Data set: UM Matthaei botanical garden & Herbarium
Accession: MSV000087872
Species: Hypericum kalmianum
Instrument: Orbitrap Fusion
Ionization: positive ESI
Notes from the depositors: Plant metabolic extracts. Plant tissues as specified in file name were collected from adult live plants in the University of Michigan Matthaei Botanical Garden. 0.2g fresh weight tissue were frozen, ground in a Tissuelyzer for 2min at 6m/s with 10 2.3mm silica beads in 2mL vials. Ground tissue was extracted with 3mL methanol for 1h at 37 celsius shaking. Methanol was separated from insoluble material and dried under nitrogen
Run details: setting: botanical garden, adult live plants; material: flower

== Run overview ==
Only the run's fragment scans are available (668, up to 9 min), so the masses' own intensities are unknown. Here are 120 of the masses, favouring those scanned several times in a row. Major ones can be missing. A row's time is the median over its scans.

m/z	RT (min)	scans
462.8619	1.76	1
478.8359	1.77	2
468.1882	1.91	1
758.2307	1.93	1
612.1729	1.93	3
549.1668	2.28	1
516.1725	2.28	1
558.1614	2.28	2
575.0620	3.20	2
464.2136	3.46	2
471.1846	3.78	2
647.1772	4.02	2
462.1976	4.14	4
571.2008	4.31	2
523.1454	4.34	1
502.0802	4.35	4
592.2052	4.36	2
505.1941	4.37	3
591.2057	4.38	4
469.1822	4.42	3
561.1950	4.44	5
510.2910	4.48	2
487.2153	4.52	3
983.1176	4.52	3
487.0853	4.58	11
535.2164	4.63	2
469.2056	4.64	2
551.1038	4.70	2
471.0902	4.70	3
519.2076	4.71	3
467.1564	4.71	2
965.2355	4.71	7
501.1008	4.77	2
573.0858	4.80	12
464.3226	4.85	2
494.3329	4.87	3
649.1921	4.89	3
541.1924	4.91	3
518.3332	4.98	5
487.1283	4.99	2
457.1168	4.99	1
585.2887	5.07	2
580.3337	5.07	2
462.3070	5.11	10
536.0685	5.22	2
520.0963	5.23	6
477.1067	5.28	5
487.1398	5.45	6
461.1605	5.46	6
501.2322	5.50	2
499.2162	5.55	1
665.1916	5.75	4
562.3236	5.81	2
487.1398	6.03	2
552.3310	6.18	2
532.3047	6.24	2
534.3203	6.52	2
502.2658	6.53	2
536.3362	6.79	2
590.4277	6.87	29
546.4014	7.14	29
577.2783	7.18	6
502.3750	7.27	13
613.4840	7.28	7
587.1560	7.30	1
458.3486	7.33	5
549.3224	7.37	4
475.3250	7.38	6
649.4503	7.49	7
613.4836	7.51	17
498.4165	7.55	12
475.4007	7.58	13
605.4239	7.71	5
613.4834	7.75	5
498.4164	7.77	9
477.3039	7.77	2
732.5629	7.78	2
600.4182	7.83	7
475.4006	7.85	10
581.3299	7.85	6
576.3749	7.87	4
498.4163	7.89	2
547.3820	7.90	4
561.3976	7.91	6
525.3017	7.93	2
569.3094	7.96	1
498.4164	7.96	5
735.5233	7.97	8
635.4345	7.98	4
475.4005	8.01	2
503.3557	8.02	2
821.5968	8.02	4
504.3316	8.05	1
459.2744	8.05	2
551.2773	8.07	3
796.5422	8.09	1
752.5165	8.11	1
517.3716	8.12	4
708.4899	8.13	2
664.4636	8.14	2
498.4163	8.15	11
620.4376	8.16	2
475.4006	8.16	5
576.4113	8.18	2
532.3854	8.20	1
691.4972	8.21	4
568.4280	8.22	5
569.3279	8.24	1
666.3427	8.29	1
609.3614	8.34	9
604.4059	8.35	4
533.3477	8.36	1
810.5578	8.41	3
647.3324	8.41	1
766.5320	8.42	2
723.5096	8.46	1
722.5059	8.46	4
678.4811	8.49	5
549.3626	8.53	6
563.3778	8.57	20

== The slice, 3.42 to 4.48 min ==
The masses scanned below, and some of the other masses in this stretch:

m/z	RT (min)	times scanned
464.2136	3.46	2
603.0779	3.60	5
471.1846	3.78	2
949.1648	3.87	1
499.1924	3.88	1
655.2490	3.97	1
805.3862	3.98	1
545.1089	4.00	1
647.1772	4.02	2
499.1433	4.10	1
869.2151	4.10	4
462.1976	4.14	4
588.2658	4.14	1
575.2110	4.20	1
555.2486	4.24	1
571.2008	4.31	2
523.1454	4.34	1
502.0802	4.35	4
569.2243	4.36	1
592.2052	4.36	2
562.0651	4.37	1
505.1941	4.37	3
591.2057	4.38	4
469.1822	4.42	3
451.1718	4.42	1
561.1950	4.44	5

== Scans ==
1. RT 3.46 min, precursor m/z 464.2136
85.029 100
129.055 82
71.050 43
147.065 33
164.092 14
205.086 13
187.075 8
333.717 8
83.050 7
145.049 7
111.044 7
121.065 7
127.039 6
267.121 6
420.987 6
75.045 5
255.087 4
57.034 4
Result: Ion C20H34NO11+, likely [M+NH4]+ of C20H30O11; structure open. Estimated probability 0.99. Class: Organooxygen compounds.
Candidates for C20H30O11 [M+NH4]+, with the chance of each: 0.08 crosatoside B, CC1OC(OC2C(OCCc3ccc(O)cc3)OC(CO)C(O)C2O)C(O)C(O)C1O; 0.07 CC1OC(OCC2OC(Oc3ccc(CCO)cc3)C(O)C(O)C2O)C(O)C(O)C1O; 0.05 CC1OC(OCC2OC(OCCc3ccc(O)cc3)C(O)C(O)C2O)C(O)C(O)C1O; 0.80 other
Peak assignments: 255.087 C12H15O6+; 205.086 C12H13O3+; 187.075 C12H11O2+; 164.092 C6H14NO4+; 147.065 C6H11O4+; 145.049 C6H9O4+; 129.055 C6H9O3+; 127.039 C6H7O3+; 121.065 C8H9O+; 111.044 C6H7O2+; 85.029 C4H5O2+; 83.050 C5H7O+; 75.045 C3H7O2+; 71.050 C4H7O+; 57.034 C3H5O+

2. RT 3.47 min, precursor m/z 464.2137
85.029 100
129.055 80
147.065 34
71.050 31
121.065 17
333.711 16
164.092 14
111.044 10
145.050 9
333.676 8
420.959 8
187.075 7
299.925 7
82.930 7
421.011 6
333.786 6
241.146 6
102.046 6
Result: Ion C20H34NO11+, likely [M+NH4]+ of C20H30O11; structure open. Estimated probability 0.96. Class: Organooxygen compounds.
Candidates for C20H30O11 [M+NH4]+, with the chance of each: 0.08 crosatoside B, CC1OC(OC2C(OCCc3ccc(O)cc3)OC(CO)C(O)C2O)C(O)C(O)C1O; 0.07 CC1OC(OCC2OC(Oc3ccc(CCO)cc3)C(O)C(O)C2O)C(O)C(O)C1O; 0.05 CC1OC(OCC2OC(OCCc3ccc(O)cc3)C(O)C(O)C2O)C(O)C(O)C1O; 0.80 other
Peak assignments: 187.075 C12H11O2+; 164.092 C6H14NO4+; 147.065 C6H11O4+; 145.050 C6H9O4+; 129.055 C6H9O3+; 121.065 C8H9O+; 111.044 C6H7O2+; 85.029 C4H5O2+; 71.050 C4H7O+

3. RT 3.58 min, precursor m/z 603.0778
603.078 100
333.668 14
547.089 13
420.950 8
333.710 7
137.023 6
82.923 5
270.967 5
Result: Likely inorganic or metal-containing ion. Estimated probability 0.65.

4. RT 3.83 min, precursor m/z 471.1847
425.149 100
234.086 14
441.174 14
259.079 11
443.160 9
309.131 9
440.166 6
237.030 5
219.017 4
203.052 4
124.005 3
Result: Ion formula probably C22H31O11+. Another ion of the same compound would help confirm this.

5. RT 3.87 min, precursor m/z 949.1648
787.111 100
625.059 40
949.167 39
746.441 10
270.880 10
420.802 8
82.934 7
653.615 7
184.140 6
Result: Ion formula probably C42H38NaO24+. Estimated probability 0.68.
Peak assignments: 949.167 precursor; 787.111 C36H28NaO19+; 625.059 C30H18NaO14+

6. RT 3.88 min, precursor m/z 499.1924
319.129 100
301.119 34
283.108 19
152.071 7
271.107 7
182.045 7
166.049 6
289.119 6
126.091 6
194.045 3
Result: Ion C22H31N2O11+, likely [M+H]+ of C22H30N2O11; structure open. Estimated probability 0.86.
Peak assignments: 319.129 C16H19N2O5+; 301.119 C16H17N2O4+; 289.119 C15H17N2O4+; 271.107 C15H15N2O3+; 182.045 C8H8NO4+; 166.049 C8H8NO3+; 152.071 C8H10NO2+; 126.091 C7H12NO+

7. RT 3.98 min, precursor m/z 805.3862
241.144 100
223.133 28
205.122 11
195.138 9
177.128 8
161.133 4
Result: Ion formula probably C38H61O18+. Estimated probability 0.84.
Peak assignments: 241.144 C13H21O4+; 223.133 C13H19O3+; 205.122 C13H17O2+; 195.138 C12H19O2+; 177.128 C12H17O+; 161.133 C12H17+

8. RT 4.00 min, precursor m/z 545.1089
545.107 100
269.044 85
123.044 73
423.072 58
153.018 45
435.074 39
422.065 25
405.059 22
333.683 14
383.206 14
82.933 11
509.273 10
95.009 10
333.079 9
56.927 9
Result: Formula candidates: C29H21O11+ 0.54. If right, neutral C29H20O11, [M+H]+. Under C29H21O11+: assigned product ions: 435.074 C23H15O9+, 423.072 C22H15O9+, 405.059 C22H13O8+, 269.044 C15H9O5+, 153.018 C7H5O4+, 123.044 C7H7O2+.

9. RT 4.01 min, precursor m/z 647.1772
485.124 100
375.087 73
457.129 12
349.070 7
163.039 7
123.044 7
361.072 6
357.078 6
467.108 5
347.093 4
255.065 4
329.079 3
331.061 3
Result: Ion C34H31O13+, likely [M+H]+ of C34H30O13; structure open. Estimated probability 0.72.
Peak assignments: 485.124 C28H21O8+; 457.129 C27H21O7+; 375.087 C22H15O6+; 361.072 C21H13O6+; 357.078 C22H13O5+; 349.070 C20H13O6+; 347.093 C21H15O5+; 163.039 C9H7O3+; 123.044 C7H7O2+

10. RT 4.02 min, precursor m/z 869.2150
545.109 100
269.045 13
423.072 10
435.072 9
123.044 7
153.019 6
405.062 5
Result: Neutral losses: C12H20O10 to 545.109. Low-mass fragments fit 123.044 C7H7O2+.

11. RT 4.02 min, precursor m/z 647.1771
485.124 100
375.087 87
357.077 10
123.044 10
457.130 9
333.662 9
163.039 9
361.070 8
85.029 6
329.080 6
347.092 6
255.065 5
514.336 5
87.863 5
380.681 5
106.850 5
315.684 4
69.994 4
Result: Ion C34H31O13+, likely [M+H]+ of C34H30O13; structure open. Estimated probability 0.73.
Peak assignments: 485.124 C28H21O8+; 457.130 C27H21O7+; 375.087 C22H15O6+; 361.070 C21H13O6+; 357.077 C22H13O5+; 347.092 C21H15O5+; 329.080 C21H13O4+; 255.065 C15H11O4+; 163.039 C9H7O3+; 123.044 C7H7O2+; 85.029 C4H5O2+

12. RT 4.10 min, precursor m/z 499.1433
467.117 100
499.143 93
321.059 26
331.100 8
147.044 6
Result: Neutral losses: CH4O to 467.117. Formula candidates: C20H28NaO13+ 0.49; C26H27O8S+ 0.12.

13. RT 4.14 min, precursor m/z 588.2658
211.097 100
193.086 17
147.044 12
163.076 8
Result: [M+NH4]+ of C27H38O13; a weak lead is COc1cc(C(O)C(CO)Oc2c(OC)cc(CCCO)cc2OC)ccc1OC1OC(CO)C(O)C(O)C1O or something close to it. Estimated probability 0.51. Class: Lignan glycosides.
Peak assignments: 211.097 C11H15O4+; 193.086 C11H13O3+; 163.076 C10H11O2+; 147.044 C9H7O2+

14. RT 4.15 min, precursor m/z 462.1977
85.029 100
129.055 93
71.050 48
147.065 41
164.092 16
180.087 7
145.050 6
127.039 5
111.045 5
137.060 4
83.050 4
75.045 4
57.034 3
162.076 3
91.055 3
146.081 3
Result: Level 3: related to the [M+NH4]+ ion of Lusitanicoside, C=CCc1ccc(OC2OC(COC3OC(C)C(O)C(O)C3O)C(O)C(O)C2O)cc1, with +O -CH2 (+1.9793 Da). 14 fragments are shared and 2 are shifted. So [M+NH4]+ of C20H28O11. The link is tentative.
Peak assignments: 164.092 C6H14NO4+; 147.065 C6H11O4+; 146.081 C6H12NO3+; 145.050 C6H9O4+; 137.060 C8H9O2+; 129.055 C6H9O3+; 127.039 C6H7O3+; 111.045 C6H7O2+; 85.029 C4H5O2+; 83.050 C5H7O+; 75.045 C3H7O2+; 71.050 C4H7O+; 57.034 C3H5O+

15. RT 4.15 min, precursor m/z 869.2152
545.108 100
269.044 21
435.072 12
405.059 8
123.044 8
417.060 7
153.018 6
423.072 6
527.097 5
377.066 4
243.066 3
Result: Neutral losses: C12H20O10 to 545.108. Low-mass fragments fit 123.044 C7H7O2+.

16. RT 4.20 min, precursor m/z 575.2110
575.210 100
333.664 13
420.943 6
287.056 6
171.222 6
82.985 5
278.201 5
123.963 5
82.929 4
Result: Ion formula probably C27H36NaO12+. A better scan would help confirm this.

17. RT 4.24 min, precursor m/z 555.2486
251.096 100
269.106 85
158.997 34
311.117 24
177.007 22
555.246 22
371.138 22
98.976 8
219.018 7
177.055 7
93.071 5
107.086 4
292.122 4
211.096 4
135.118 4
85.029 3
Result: Formula candidates: C24H45O10P2+ 0.15.

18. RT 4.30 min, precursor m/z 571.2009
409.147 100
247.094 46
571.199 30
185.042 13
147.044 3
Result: Ion C24H36NaO14+, likely [M+Na]+ of C24H36O14; structure open. Estimated probability 0.99. Class: Organooxygen compounds.
Candidates for C24H36O14 [M+Na]+, with the chance of each: 0.25 CCCCCc1cc(OC2OC(CO)C(O)C(O)C2O)cc(OC2OC(CO)C(O)C(O)C2O)c1C(=O)O; 0.75 other
Peak assignments: 571.199 precursor; 409.147 C18H26NaO9+; 247.094 C12H16NaO4+; 185.042 C6H10NaO5+

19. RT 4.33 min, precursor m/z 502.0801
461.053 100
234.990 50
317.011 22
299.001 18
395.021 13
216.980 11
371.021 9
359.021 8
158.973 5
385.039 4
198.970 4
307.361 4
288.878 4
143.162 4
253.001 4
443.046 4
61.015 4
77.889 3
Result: Neutral losses: C8H13NO5 to 299.001. Formula candidates: C23H20NO10S+ 0.18.

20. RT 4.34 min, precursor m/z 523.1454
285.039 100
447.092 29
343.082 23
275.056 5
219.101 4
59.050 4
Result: Ion formula probably C24H27O13+. Estimated probability 0.81.
Peak assignments: 447.092 C21H19O11+ (C3H8O2 lost); 343.082 C18H15O7+; 285.039 C15H9O6+; 275.056 C14H11O6+; 219.101 C13H15O3+; 59.050 C3H7O+

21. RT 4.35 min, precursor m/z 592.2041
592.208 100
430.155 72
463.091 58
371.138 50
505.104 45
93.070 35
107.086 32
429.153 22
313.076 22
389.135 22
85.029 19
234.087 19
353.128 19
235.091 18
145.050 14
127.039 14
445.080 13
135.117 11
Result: Low-mass fragments fit 135.117 C10H15+, 127.039 C6H7O3+, 107.086 C8H11+, 93.070 C7H9+, 85.029 C4H5O2+.

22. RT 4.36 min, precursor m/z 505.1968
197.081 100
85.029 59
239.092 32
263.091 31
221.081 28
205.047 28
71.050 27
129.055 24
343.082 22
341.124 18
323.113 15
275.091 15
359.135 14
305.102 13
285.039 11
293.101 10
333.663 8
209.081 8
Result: Low-mass fragments fit 129.055 C6H9O3+, 85.029 C4H5O2+, 71.050 C4H7O+. Formula candidates: C28H29N2O7+ 0.27.

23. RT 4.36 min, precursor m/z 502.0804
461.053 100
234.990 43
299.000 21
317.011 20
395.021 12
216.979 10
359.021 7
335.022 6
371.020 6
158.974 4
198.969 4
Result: Neutral losses: C8H13NO5 to 299.000. Formula candidates: C23H20NO10S+ 0.15.

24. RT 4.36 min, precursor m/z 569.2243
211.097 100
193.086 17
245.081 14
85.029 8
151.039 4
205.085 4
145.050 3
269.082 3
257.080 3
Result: Ion formula probably C27H37O13+. Another ion of the same compound would help confirm this. Estimated probability 0.68.
Peak assignments: 245.081 C14H13O4+; 211.097 C11H15O4+; 193.086 C11H13O3+; 151.039 C8H7O3+; 85.029 C4H5O2+

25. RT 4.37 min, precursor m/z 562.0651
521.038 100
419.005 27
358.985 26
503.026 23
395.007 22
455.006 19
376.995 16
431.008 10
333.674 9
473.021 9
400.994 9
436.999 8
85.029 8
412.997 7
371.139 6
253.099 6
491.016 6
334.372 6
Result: Neutral losses: C8H13NO5 to 358.985. Low-mass fragments fit 85.029 C4H5O2+.

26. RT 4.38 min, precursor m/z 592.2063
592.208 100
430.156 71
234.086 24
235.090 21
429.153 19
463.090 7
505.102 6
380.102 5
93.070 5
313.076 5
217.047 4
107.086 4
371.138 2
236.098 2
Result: Ion formula probably C27H36NaO13+. The selected precursor is its M+1 isotope peak.

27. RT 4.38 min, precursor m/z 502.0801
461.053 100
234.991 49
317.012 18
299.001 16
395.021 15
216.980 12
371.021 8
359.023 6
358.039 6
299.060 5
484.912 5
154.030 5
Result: Neutral losses: C8H13NO5 to 299.001. Formula candidates: C23H20NO10S+ 0.16.

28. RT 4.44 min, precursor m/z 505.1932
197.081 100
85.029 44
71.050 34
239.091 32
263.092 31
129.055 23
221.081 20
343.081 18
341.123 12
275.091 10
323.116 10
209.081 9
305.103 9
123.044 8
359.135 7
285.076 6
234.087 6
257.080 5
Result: Ion C22H33O13+, likely [M+H]+ of C22H32O13; structure open. Estimated probability 0.97. Class: Organooxygen compounds.
Peak assignments: 359.135 C16H23O9+; 341.123 C16H21O8+; 275.091 C15H15O5+; 263.092 C14H15O5+; 257.080 C15H13O4+; 239.091 C12H15O5+; 221.081 C12H13O4+; 209.081 C11H13O4+; 197.081 C10H13O4+; 129.055 C6H9O3+; 123.044 C7H7O2+; 85.029 C4H5O2+; 71.050 C4H7O+

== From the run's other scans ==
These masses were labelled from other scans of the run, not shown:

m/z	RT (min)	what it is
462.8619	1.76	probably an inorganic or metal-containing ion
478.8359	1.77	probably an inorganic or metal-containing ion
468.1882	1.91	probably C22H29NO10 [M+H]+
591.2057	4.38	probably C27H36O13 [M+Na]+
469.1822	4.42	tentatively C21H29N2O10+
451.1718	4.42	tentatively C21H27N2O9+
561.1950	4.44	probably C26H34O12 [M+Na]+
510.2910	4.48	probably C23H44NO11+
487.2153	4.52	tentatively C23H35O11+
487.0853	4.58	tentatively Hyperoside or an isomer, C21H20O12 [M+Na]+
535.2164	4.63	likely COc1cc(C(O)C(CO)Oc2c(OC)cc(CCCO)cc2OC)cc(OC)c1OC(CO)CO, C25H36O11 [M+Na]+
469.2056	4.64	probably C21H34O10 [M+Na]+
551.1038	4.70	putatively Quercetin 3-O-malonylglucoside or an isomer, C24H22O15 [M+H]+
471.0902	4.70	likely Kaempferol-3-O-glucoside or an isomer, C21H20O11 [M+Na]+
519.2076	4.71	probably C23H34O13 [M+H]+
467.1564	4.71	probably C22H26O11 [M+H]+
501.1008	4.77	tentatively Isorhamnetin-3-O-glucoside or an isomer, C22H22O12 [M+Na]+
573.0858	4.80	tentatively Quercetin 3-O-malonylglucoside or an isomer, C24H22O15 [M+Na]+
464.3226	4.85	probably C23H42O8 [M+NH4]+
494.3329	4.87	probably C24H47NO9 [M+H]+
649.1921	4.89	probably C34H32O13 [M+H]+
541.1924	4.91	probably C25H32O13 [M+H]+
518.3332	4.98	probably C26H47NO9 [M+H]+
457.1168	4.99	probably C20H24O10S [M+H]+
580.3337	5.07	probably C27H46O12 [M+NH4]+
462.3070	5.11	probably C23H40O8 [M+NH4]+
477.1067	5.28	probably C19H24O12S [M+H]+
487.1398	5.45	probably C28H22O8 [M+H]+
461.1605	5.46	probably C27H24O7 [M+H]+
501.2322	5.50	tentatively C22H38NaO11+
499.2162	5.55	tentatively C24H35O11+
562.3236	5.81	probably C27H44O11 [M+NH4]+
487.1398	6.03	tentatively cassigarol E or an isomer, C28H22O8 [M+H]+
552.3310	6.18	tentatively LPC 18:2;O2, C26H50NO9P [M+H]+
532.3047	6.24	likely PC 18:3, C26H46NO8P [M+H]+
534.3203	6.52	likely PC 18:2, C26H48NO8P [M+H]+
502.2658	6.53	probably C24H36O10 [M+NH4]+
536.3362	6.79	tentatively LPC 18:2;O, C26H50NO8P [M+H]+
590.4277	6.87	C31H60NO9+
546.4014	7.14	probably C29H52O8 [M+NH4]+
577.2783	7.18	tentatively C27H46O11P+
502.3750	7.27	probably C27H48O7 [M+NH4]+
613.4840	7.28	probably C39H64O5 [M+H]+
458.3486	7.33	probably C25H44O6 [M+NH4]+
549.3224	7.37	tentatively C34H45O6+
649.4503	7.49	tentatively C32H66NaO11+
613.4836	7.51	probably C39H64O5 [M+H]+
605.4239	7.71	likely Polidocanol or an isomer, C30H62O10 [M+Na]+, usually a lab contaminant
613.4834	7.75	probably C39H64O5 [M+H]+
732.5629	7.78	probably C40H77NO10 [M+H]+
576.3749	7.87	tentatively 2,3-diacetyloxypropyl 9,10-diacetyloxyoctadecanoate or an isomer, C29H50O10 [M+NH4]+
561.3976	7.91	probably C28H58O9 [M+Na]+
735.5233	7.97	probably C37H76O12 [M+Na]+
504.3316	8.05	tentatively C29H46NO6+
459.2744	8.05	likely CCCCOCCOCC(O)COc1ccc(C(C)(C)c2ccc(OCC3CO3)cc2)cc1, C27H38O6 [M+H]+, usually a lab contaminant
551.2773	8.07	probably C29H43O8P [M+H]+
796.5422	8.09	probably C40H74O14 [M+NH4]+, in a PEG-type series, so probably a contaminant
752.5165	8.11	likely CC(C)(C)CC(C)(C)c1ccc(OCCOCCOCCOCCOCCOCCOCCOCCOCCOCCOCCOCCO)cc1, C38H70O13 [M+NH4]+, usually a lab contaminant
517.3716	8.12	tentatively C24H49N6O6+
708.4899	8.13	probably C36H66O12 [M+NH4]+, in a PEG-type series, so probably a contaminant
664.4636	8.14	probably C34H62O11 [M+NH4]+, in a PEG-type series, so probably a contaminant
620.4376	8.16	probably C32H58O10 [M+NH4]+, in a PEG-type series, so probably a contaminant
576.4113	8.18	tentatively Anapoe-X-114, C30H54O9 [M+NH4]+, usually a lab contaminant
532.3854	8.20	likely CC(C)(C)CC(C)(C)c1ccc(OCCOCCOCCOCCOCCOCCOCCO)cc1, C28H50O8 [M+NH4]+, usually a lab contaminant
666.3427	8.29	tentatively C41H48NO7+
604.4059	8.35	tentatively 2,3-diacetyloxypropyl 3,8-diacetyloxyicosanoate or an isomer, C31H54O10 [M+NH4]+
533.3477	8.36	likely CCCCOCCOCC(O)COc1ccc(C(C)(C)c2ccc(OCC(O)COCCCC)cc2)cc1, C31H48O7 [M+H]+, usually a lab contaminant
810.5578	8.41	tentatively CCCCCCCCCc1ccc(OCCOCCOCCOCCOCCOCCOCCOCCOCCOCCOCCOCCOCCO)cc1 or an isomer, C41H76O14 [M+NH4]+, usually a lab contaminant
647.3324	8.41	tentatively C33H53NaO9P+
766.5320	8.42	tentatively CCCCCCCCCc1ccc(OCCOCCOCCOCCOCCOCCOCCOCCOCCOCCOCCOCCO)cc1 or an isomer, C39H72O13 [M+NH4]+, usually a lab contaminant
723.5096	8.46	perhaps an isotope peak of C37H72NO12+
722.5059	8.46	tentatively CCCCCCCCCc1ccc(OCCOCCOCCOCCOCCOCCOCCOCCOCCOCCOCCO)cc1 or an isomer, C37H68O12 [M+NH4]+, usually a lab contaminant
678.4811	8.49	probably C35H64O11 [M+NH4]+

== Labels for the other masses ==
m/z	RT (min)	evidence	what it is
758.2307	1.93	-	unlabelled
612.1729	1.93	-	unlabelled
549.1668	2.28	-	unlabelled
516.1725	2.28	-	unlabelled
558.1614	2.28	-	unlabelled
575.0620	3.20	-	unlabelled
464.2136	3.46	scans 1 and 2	probably C20H30O11 [M+NH4]+
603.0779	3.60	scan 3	probably an inorganic or metal-containing ion
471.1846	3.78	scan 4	tentatively C22H31O11+
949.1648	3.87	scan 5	tentatively C42H38NaO24+
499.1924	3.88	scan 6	probably C22H30N2O11 [M+H]+
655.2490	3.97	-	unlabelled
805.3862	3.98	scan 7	tentatively C38H61O18+
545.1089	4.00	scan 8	unlabelled
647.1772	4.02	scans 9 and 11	probably C34H30O13 [M+H]+
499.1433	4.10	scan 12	unlabelled
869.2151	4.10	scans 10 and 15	unlabelled
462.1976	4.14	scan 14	probably C20H28O11 [M+NH4]+
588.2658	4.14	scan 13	tentatively COc1cc(C(O)C(CO)Oc2c(OC)cc(CCCO)cc2OC)ccc1OC1OC(CO)C(O)C(O)C1O or an isomer, C27H38O13 [M+NH4]+
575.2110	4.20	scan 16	tentatively C27H36NaO12+
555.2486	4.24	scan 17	unlabelled
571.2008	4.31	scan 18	probably C24H36O14 [M+Na]+
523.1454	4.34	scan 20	tentatively C24H27O13+
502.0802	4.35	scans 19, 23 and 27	unlabelled
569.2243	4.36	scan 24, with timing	probably [M+H]+ of the molecule that gives 591.2057 (C27H36O13)
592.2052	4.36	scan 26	perhaps an isotope peak of C27H36NaO13+
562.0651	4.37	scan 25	unlabelled
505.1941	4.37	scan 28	probably C22H32O13 [M+H]+
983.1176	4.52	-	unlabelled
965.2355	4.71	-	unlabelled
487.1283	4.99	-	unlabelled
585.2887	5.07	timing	probably [M+Na]+ of the molecule that gives 580.3337 (C27H46O12)
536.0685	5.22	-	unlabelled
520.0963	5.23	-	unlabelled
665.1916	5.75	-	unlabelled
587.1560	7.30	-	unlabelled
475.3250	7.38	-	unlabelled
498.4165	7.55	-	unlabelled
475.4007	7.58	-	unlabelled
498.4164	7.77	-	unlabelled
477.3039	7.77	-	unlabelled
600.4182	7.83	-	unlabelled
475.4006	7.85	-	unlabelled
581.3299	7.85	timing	probably [M+Na]+ of the molecule that gives 576.3749 (C29H50O10)
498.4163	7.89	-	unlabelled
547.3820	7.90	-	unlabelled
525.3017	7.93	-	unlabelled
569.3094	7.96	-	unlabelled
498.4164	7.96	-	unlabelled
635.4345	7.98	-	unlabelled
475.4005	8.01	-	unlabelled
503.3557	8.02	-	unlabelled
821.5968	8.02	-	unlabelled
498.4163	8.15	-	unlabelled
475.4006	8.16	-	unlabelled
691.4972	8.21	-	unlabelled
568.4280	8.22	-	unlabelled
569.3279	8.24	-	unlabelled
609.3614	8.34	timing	probably [M+Na]+ of the molecule that gives 604.4059 (C31H54O10)
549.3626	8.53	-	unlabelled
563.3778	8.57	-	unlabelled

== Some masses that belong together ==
- At 4.38 min, 2 masses probably come from one molecule, C27H36O13: 591.2057 [M+Na]+ and 569.2243 [M+H]+.
- At 5.07 min, 2 masses probably come from one molecule, C27H46O12: 580.3337 [M+NH4]+ and 585.2887 [M+Na]+.
- At 7.87 min, 2 masses probably come from one molecule, tentatively 2,3-diacetyloxypropyl 9,10-diacetyloxyoctadecanoate or an isomer (C29H50O10): 576.3749 [M+NH4]+ and 581.3299 [M+Na]+.
- At 8.35 min, 2 masses probably come from one molecule, tentatively 2,3-diacetyloxypropyl 3,8-diacetyloxyicosanoate or an isomer (C31H54O10): 604.4059 [M+NH4]+ and 609.3614 [M+Na]+.